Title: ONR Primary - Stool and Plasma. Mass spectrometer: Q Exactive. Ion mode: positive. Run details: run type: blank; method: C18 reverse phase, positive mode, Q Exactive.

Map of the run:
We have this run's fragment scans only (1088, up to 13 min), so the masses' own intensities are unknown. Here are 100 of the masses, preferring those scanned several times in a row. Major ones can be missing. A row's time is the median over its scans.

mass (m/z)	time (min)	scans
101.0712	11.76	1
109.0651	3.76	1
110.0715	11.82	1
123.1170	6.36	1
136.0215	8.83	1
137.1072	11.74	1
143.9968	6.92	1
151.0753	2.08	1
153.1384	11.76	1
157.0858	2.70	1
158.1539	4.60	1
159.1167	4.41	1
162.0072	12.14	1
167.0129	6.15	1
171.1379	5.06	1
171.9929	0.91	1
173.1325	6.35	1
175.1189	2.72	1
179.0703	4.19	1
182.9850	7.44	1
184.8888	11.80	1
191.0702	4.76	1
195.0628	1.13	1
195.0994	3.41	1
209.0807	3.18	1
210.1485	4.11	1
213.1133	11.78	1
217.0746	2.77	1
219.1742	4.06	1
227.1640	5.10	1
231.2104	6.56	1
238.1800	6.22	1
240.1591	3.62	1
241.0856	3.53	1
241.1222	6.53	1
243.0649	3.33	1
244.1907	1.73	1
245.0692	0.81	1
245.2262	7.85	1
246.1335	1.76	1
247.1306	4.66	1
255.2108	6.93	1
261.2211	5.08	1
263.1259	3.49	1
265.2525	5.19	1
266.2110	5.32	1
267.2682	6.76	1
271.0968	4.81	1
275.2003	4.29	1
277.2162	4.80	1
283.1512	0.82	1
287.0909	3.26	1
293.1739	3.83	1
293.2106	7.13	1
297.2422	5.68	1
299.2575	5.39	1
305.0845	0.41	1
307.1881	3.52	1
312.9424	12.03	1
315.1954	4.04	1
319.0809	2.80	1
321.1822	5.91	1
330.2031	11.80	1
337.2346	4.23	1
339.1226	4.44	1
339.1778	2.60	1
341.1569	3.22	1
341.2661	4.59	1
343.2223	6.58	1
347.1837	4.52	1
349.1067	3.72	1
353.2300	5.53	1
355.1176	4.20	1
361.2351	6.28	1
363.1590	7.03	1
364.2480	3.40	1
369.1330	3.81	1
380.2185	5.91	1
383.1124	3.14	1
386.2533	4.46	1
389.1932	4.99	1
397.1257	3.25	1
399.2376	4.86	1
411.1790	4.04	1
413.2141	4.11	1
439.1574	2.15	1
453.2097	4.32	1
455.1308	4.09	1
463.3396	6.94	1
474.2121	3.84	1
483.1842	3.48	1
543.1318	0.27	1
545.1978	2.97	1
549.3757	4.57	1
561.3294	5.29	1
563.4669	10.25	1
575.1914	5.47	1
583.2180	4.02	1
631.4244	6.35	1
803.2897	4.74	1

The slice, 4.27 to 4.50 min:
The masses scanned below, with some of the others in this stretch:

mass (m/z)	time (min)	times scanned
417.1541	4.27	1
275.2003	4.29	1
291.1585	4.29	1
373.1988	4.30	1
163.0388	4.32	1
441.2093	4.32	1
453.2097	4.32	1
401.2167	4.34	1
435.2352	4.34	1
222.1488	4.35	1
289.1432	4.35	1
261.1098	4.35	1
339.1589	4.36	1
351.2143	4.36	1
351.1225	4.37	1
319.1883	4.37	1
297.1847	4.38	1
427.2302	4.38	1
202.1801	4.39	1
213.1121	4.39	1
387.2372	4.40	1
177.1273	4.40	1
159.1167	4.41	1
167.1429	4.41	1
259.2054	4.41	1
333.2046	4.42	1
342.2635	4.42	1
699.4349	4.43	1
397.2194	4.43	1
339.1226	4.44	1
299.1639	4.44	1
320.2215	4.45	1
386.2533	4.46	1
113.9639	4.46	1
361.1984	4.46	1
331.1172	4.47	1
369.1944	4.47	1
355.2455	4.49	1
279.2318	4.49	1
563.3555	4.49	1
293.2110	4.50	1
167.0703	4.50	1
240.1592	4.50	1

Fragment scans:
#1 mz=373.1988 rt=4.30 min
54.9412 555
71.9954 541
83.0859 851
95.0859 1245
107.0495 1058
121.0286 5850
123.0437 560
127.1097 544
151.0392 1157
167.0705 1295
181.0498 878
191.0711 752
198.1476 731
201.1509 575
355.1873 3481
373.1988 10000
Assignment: Likely formula C20H30O5 ([M+Na]+, ion C20H30NaO5+). Confidence 0.90.
Annotated peaks: 83.0859 C6H11+; 95.0859 C7H11+; 107.0495 C7H7O+; 121.0286 C7H5O2+; 123.0437 C7H7O2+; 151.0392 C8H7O3+; 167.0705 C9H11O3+; 181.0498 C9H9O4+ (C11H21NaO lost); 191.0711 C11H11O3+ (C9H19NaO2 lost); 355.1873 C20H28NaO4+ (H2O lost); 373.1988 C20H30NaO5+ precursor

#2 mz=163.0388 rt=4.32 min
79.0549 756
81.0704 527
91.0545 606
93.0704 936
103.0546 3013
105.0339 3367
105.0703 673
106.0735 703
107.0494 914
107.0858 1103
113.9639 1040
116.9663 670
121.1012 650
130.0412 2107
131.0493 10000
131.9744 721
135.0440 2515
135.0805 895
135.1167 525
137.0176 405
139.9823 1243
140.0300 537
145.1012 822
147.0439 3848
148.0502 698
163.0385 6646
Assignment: Likely formula C9H6O3 ([M+H]+, ion C9H7O3+).

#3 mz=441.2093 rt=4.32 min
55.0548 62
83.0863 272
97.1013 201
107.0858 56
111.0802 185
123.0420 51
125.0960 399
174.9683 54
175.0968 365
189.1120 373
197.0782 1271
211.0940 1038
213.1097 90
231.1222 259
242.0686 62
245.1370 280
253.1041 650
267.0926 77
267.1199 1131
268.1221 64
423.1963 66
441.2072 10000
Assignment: Fragments with one fitting formula: 125.0960 C8H13O+, 111.0802 C7H11O+, 97.1013 C7H13+.

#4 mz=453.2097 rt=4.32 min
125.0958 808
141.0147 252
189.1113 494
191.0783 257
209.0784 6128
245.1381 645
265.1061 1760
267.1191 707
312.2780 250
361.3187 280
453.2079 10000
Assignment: Likely formula C21H34O9 ([M+Na]+, ion C21H34NaO9+). Confidence 0.86.
Annotated peaks: 125.0958 C8H13O+; 209.0784 C9H14NaO4+; 245.1381 C12H21O5+; 453.2079 C21H34NaO9+ precursor

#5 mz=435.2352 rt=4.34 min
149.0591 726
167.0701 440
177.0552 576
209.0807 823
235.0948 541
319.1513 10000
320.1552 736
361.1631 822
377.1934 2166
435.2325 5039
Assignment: Candidate ion formulas, none certain: C22H36NaO7+ 0.28.

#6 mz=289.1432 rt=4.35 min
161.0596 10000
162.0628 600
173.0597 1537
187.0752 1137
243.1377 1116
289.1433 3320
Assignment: Tentatively CC1(C(=O)O)CCCC2(C)c3ccc(O)cc3C(=O)CC12 (C17H20O4, [M+H]+). Confidence 0.66.
Annotated peaks: 161.0596 C10H9O2+ (C7H12O2 lost); 173.0597 C11H9O2+ (C6H12O2 lost); 187.0752 C12H11O2+ (C5H10O2 lost); 243.1377 C16H19O2+ (CH2O2 lost); 289.1433 C17H21O4+ precursor
Ranked candidates for C17H20O4 [M+H]+: CC1(C(=O)O)CCCC2(C)c3ccc(O)cc3C(=O)CC12 (66%); CC1(C(=O)O)CCCC2(C)c3cc(O)ccc3C(=O)CC12 (in silico) (3%); none of these (31%)

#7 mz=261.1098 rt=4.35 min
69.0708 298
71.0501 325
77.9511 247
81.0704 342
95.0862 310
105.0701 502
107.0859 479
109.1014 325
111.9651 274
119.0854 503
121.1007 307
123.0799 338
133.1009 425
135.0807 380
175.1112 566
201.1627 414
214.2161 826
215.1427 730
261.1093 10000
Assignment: Likely formula C13H18O4 ([M+Na]+, ion C13H18NaO4+). This scan alone may not settle the call. Confidence 0.71.
Annotated peaks: 69.0708 C5H9+ (C8H9NaO4 lost); 71.0501 C4H7O+ (C9H11NaO3 lost); 81.0704 C6H9+ (C7H9NaO4 lost); 95.0862 C7H11+ (C6H7NaO4 lost); 105.0701 C8H9+ (C5H9NaO4 lost); 107.0859 C8H11+ (C5H7NaO4 lost); 109.1014 C8H13+ (C5H5NaO4 lost); 119.0854 C9H11+ (C4H7NaO4 lost); 121.1007 C9H13+ (C4H5NaO4 lost); 123.0799 C8H11O+ (C5H7NaO3 lost); 133.1009 C10H13+ (C3H5NaO4 lost); 135.0807 C9H11O+ (C4H7NaO3 lost); 175.1112 C12H15O+ (CH3NaO3 lost); 261.1093 C13H18NaO4+ precursor

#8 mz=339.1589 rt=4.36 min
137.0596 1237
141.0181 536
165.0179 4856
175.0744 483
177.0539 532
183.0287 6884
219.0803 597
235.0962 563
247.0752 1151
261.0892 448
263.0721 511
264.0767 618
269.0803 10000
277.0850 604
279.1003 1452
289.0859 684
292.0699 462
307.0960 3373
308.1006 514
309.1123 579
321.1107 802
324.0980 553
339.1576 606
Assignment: Ion formula probably C21H23O4+. Confidence 0.73.
Annotated peaks: 137.0596 C8H9O2+; 141.0181 C6H5O4+ (C15H18 lost); 165.0179 C8H5O4+ (C13H18 lost); 219.0803 C16H11O+ (C5H12O3 lost); 235.0962 C13H15O4+ (C8H8 lost); 269.0803 C16H13O4+ (C5H10 lost); 309.1123 C19H17O4+ (C2H6 lost); 339.1576 C21H23O4+ precursor

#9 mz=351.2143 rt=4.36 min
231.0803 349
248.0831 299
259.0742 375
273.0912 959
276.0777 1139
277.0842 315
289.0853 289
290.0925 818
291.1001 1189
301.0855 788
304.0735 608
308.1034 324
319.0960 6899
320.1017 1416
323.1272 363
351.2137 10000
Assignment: Ion formula probably C18H32NaO5+. Another ion of the same compound would help confirm this.

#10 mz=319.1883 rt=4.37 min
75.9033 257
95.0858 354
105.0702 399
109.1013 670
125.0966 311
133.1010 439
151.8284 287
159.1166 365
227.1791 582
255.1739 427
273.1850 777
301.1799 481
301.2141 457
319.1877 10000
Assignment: Ion formula probably C17H28NaO4+. Another ion of the same compound would help confirm this. Confidence 0.62.
Annotated peaks: 95.0858 C7H11+; 105.0702 C8H9+; 109.1013 C8H13+; 125.0966 C8H13O+ (C9H15NaO3 lost); 133.1010 C10H13+ (C7H15NaO4 lost); 159.1166 C12H15+; 227.1791 C17H23+; 319.1877 C17H28NaO4+ precursor

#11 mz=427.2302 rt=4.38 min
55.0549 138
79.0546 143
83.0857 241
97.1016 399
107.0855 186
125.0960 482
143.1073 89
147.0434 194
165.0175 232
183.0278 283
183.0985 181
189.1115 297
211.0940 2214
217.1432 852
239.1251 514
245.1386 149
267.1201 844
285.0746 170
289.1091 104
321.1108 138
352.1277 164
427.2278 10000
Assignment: Fragments with one fitting formula: 125.0960 C8H13O+, 107.0855 C8H11+, 97.1016 C7H13+, 83.0857 C6H11+, 79.0546 C6H7+.

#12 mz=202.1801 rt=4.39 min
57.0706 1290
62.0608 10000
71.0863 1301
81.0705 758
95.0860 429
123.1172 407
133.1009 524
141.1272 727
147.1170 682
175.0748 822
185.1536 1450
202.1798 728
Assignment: Tentatively N-(2-hydroxyethyl)nonanamide, CCCCCCCCC(=O)NCCO (C11H23NO2, [M+H]+). Confidence 0.66. Class: Organonitrogen compounds.
Annotated peaks: 57.0706 C4H9+ (C7H15NO2 lost); 62.0608 C2H8NO+ (C9H16O lost); 71.0863 C5H11+ (C6H13NO2 lost); 81.0705 C6H9+; 95.0860 C7H11+; 123.1172 C9H15+; 141.1272 C9H17O+ (C2H7NO lost); 185.1536 C11H21O2+ (NH3 lost); 202.1798 C11H24NO2+ precursor
Ranked candidates for C11H23NO2 [M+H]+: N-(2-hydroxyethyl)nonanamide, CCCCCCCCC(=O)NCCO (66%); none of these (34%)

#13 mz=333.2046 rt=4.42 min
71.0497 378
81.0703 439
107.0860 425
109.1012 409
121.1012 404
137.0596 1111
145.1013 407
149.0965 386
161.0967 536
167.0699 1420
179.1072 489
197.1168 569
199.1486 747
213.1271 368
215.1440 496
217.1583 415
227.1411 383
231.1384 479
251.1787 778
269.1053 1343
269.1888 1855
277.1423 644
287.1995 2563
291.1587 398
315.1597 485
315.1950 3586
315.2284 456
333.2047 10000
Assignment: Losses from the precursor: H2O to 315.1950, CH2O2 to 287.1995, C4H8 to 277.1423, CH2O2 + H2O to 269.1888. Fragments with one fitting formula: 149.0965 C10H13O+, 145.1013 C11H13+, 121.1012 C9H13+, 109.1012 C8H13+, 107.0860 C8H11+, 81.0703 C6H9+, 71.0497 C4H7O+.

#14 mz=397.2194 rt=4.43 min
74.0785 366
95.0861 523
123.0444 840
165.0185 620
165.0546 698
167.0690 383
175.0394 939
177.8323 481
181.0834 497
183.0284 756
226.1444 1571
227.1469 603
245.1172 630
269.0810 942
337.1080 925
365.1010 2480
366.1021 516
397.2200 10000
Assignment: Fragments with one fitting formula: 123.0444 C7H7O2+, 95.0861 C7H11+.

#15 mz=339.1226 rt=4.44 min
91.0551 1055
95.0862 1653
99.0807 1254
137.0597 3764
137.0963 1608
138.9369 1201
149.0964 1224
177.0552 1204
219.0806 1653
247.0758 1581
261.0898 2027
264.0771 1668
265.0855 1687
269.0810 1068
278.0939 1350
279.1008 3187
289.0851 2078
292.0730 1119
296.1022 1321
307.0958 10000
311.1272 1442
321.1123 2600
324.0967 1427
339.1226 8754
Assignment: The ion is C20H19O5+.

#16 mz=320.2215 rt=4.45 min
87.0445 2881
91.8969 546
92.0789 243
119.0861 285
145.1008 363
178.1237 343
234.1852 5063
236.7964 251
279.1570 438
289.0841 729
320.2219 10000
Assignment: The ion is C19H30NO3+. Confidence 0.94.
Annotated peaks: 87.0445 C4H7O2+; 119.0861 C9H11+; 145.1008 C11H13+ (C8H17NO3 lost); 178.1237 C11H16NO+ (C8H14O2 lost); 234.1852 C15H24NO+ (C4H6O2 lost); 320.2219 C19H30NO3+ precursor
Ranked candidates: CC(C)(C)c1cc(C=NCC2OCCO2)c(O)c(C(C)(C)C)c1 as [M+H]+ (11%); CC1C(=O)OC2C1CCC1(C)CCC(NC(=O)C3CC3)C(C)C21 as [M+H]+ (7%); CC(C)(N=Cc1cc(C(C)(C)C)cc(C(C)(C)C)c1O)C(=O)O as [M+H]+ (6%); COCCC(=O)NC1CCC2(C)CCC3C(C)C(=O)OC3C2C1C as [M+H-H2O]+ (3%); none of these (73%)

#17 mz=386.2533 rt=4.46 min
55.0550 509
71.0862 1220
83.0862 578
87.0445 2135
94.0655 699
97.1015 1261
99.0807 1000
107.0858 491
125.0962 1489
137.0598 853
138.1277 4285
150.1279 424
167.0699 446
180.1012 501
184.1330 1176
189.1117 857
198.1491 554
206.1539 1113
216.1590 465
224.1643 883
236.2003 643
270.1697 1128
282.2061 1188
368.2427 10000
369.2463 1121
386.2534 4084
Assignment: Likely formula C20H35NO6 ([M+H]+, ion C20H36NO6+). Confidence 0.95.
Annotated peaks: 55.0550 C4H7+; 71.0862 C5H11+; 83.0862 C6H11+; 87.0445 C4H7O2+; 94.0655 C6H8N+; 97.1015 C7H13+; 99.0807 C6H11O+; 107.0858 C8H11+; 125.0962 C8H13O+; 137.0598 C8H9O2+; 138.1277 C9H16N+; 150.1279 C10H16N+; 167.0699 C9H11O3+; 180.1012 C10H14NO2+; 184.1330 C10H18NO2+; 189.1117 C9H17O4+ (C11H19NO2 lost); 198.1491 C11H20NO2+ (C9H16O4 lost); 206.1539 C13H20NO+ (C7H16O5 lost); 216.1590 C11H22NO3+ (C9H14O3 lost); 224.1643 C13H22NO2+ (C7H14O4 lost); 236.2003 C15H26NO+ (C5H10O5 lost); 270.1697 C14H24NO4+ (C6H12O2 lost); 282.2061 C16H28NO3+ (C4H8O3 lost); 368.2427 C20H34NO5+ (H2O lost); 386.2534 C20H36NO6+ precursor

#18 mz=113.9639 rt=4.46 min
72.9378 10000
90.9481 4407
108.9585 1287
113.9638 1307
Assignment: Probably not a sample metabolite as such: iron adduct ion, FeC2H4NO+. Confidence 0.97.

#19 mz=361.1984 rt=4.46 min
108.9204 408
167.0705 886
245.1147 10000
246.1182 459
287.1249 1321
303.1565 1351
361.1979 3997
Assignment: Ion formula probably C19H30NaO5+. Confidence 0.57.
Annotated peaks: 167.0705 C9H11O3+ (C10H19NaO2 lost); 245.1147 C13H18NaO3+ (C6H12O2 lost); 287.1249 C15H20NaO4+ (C4H10O lost); 303.1565 C16H24NaO4+ (C3H6O lost); 361.1979 C19H30NaO5+ precursor

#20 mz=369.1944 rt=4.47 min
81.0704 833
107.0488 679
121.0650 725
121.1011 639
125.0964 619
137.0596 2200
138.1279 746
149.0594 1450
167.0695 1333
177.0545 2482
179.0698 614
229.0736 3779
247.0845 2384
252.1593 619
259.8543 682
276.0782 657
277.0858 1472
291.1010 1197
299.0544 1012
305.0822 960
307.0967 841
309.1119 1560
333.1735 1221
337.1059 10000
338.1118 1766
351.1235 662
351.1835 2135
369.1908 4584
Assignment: Losses from the precursor: H2O to 351.1835, 2 H2O to 333.1735. Fragments with one fitting formula: 138.1279 C9H16N+, 125.0964 C8H13O+, 121.1011 C9H13+, 121.0650 C8H9O+, 107.0488 C7H7O+, 81.0704 C6H9+.

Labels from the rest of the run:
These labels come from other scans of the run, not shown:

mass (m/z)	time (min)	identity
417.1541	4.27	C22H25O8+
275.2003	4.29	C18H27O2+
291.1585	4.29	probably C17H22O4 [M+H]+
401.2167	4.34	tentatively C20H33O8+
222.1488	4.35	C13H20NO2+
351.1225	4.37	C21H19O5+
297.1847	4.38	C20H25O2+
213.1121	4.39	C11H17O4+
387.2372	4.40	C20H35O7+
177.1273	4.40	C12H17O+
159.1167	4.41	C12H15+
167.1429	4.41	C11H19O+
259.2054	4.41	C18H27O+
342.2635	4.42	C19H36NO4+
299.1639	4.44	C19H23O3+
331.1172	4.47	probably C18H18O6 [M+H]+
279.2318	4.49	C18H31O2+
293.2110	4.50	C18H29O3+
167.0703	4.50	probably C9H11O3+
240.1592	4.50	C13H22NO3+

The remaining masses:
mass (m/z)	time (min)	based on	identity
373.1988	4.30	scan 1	probably C20H30O5 [M+Na]+
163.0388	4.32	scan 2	probably C9H6O3 [M+H]+
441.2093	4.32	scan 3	not assigned
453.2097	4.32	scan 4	probably C21H34O9 [M+Na]+
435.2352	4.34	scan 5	not assigned
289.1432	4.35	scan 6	tentatively CC1(C(=O)O)CCCC2(C)c3ccc(O)cc3C(=O)CC12, C17H20O4 [M+H]+
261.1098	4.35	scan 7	probably C13H18O4 [M+Na]+
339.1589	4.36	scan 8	tentatively C21H23O4+
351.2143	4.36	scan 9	tentatively C18H32NaO5+
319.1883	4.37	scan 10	tentatively C17H28NaO4+
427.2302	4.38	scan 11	not assigned
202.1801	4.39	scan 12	tentatively N-(2-hydroxyethyl)nonanamide, C11H23NO2 [M+H]+
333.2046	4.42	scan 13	not assigned
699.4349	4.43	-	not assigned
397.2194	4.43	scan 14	not assigned
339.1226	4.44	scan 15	probably C20H19O5+
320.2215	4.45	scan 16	C19H30NO3+
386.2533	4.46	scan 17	probably C20H35NO6 [M+H]+
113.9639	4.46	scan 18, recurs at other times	probably an iron adduct ion (perhaps background, or a peak's tail)
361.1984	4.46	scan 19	tentatively C19H30NaO5+
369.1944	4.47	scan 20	not assigned
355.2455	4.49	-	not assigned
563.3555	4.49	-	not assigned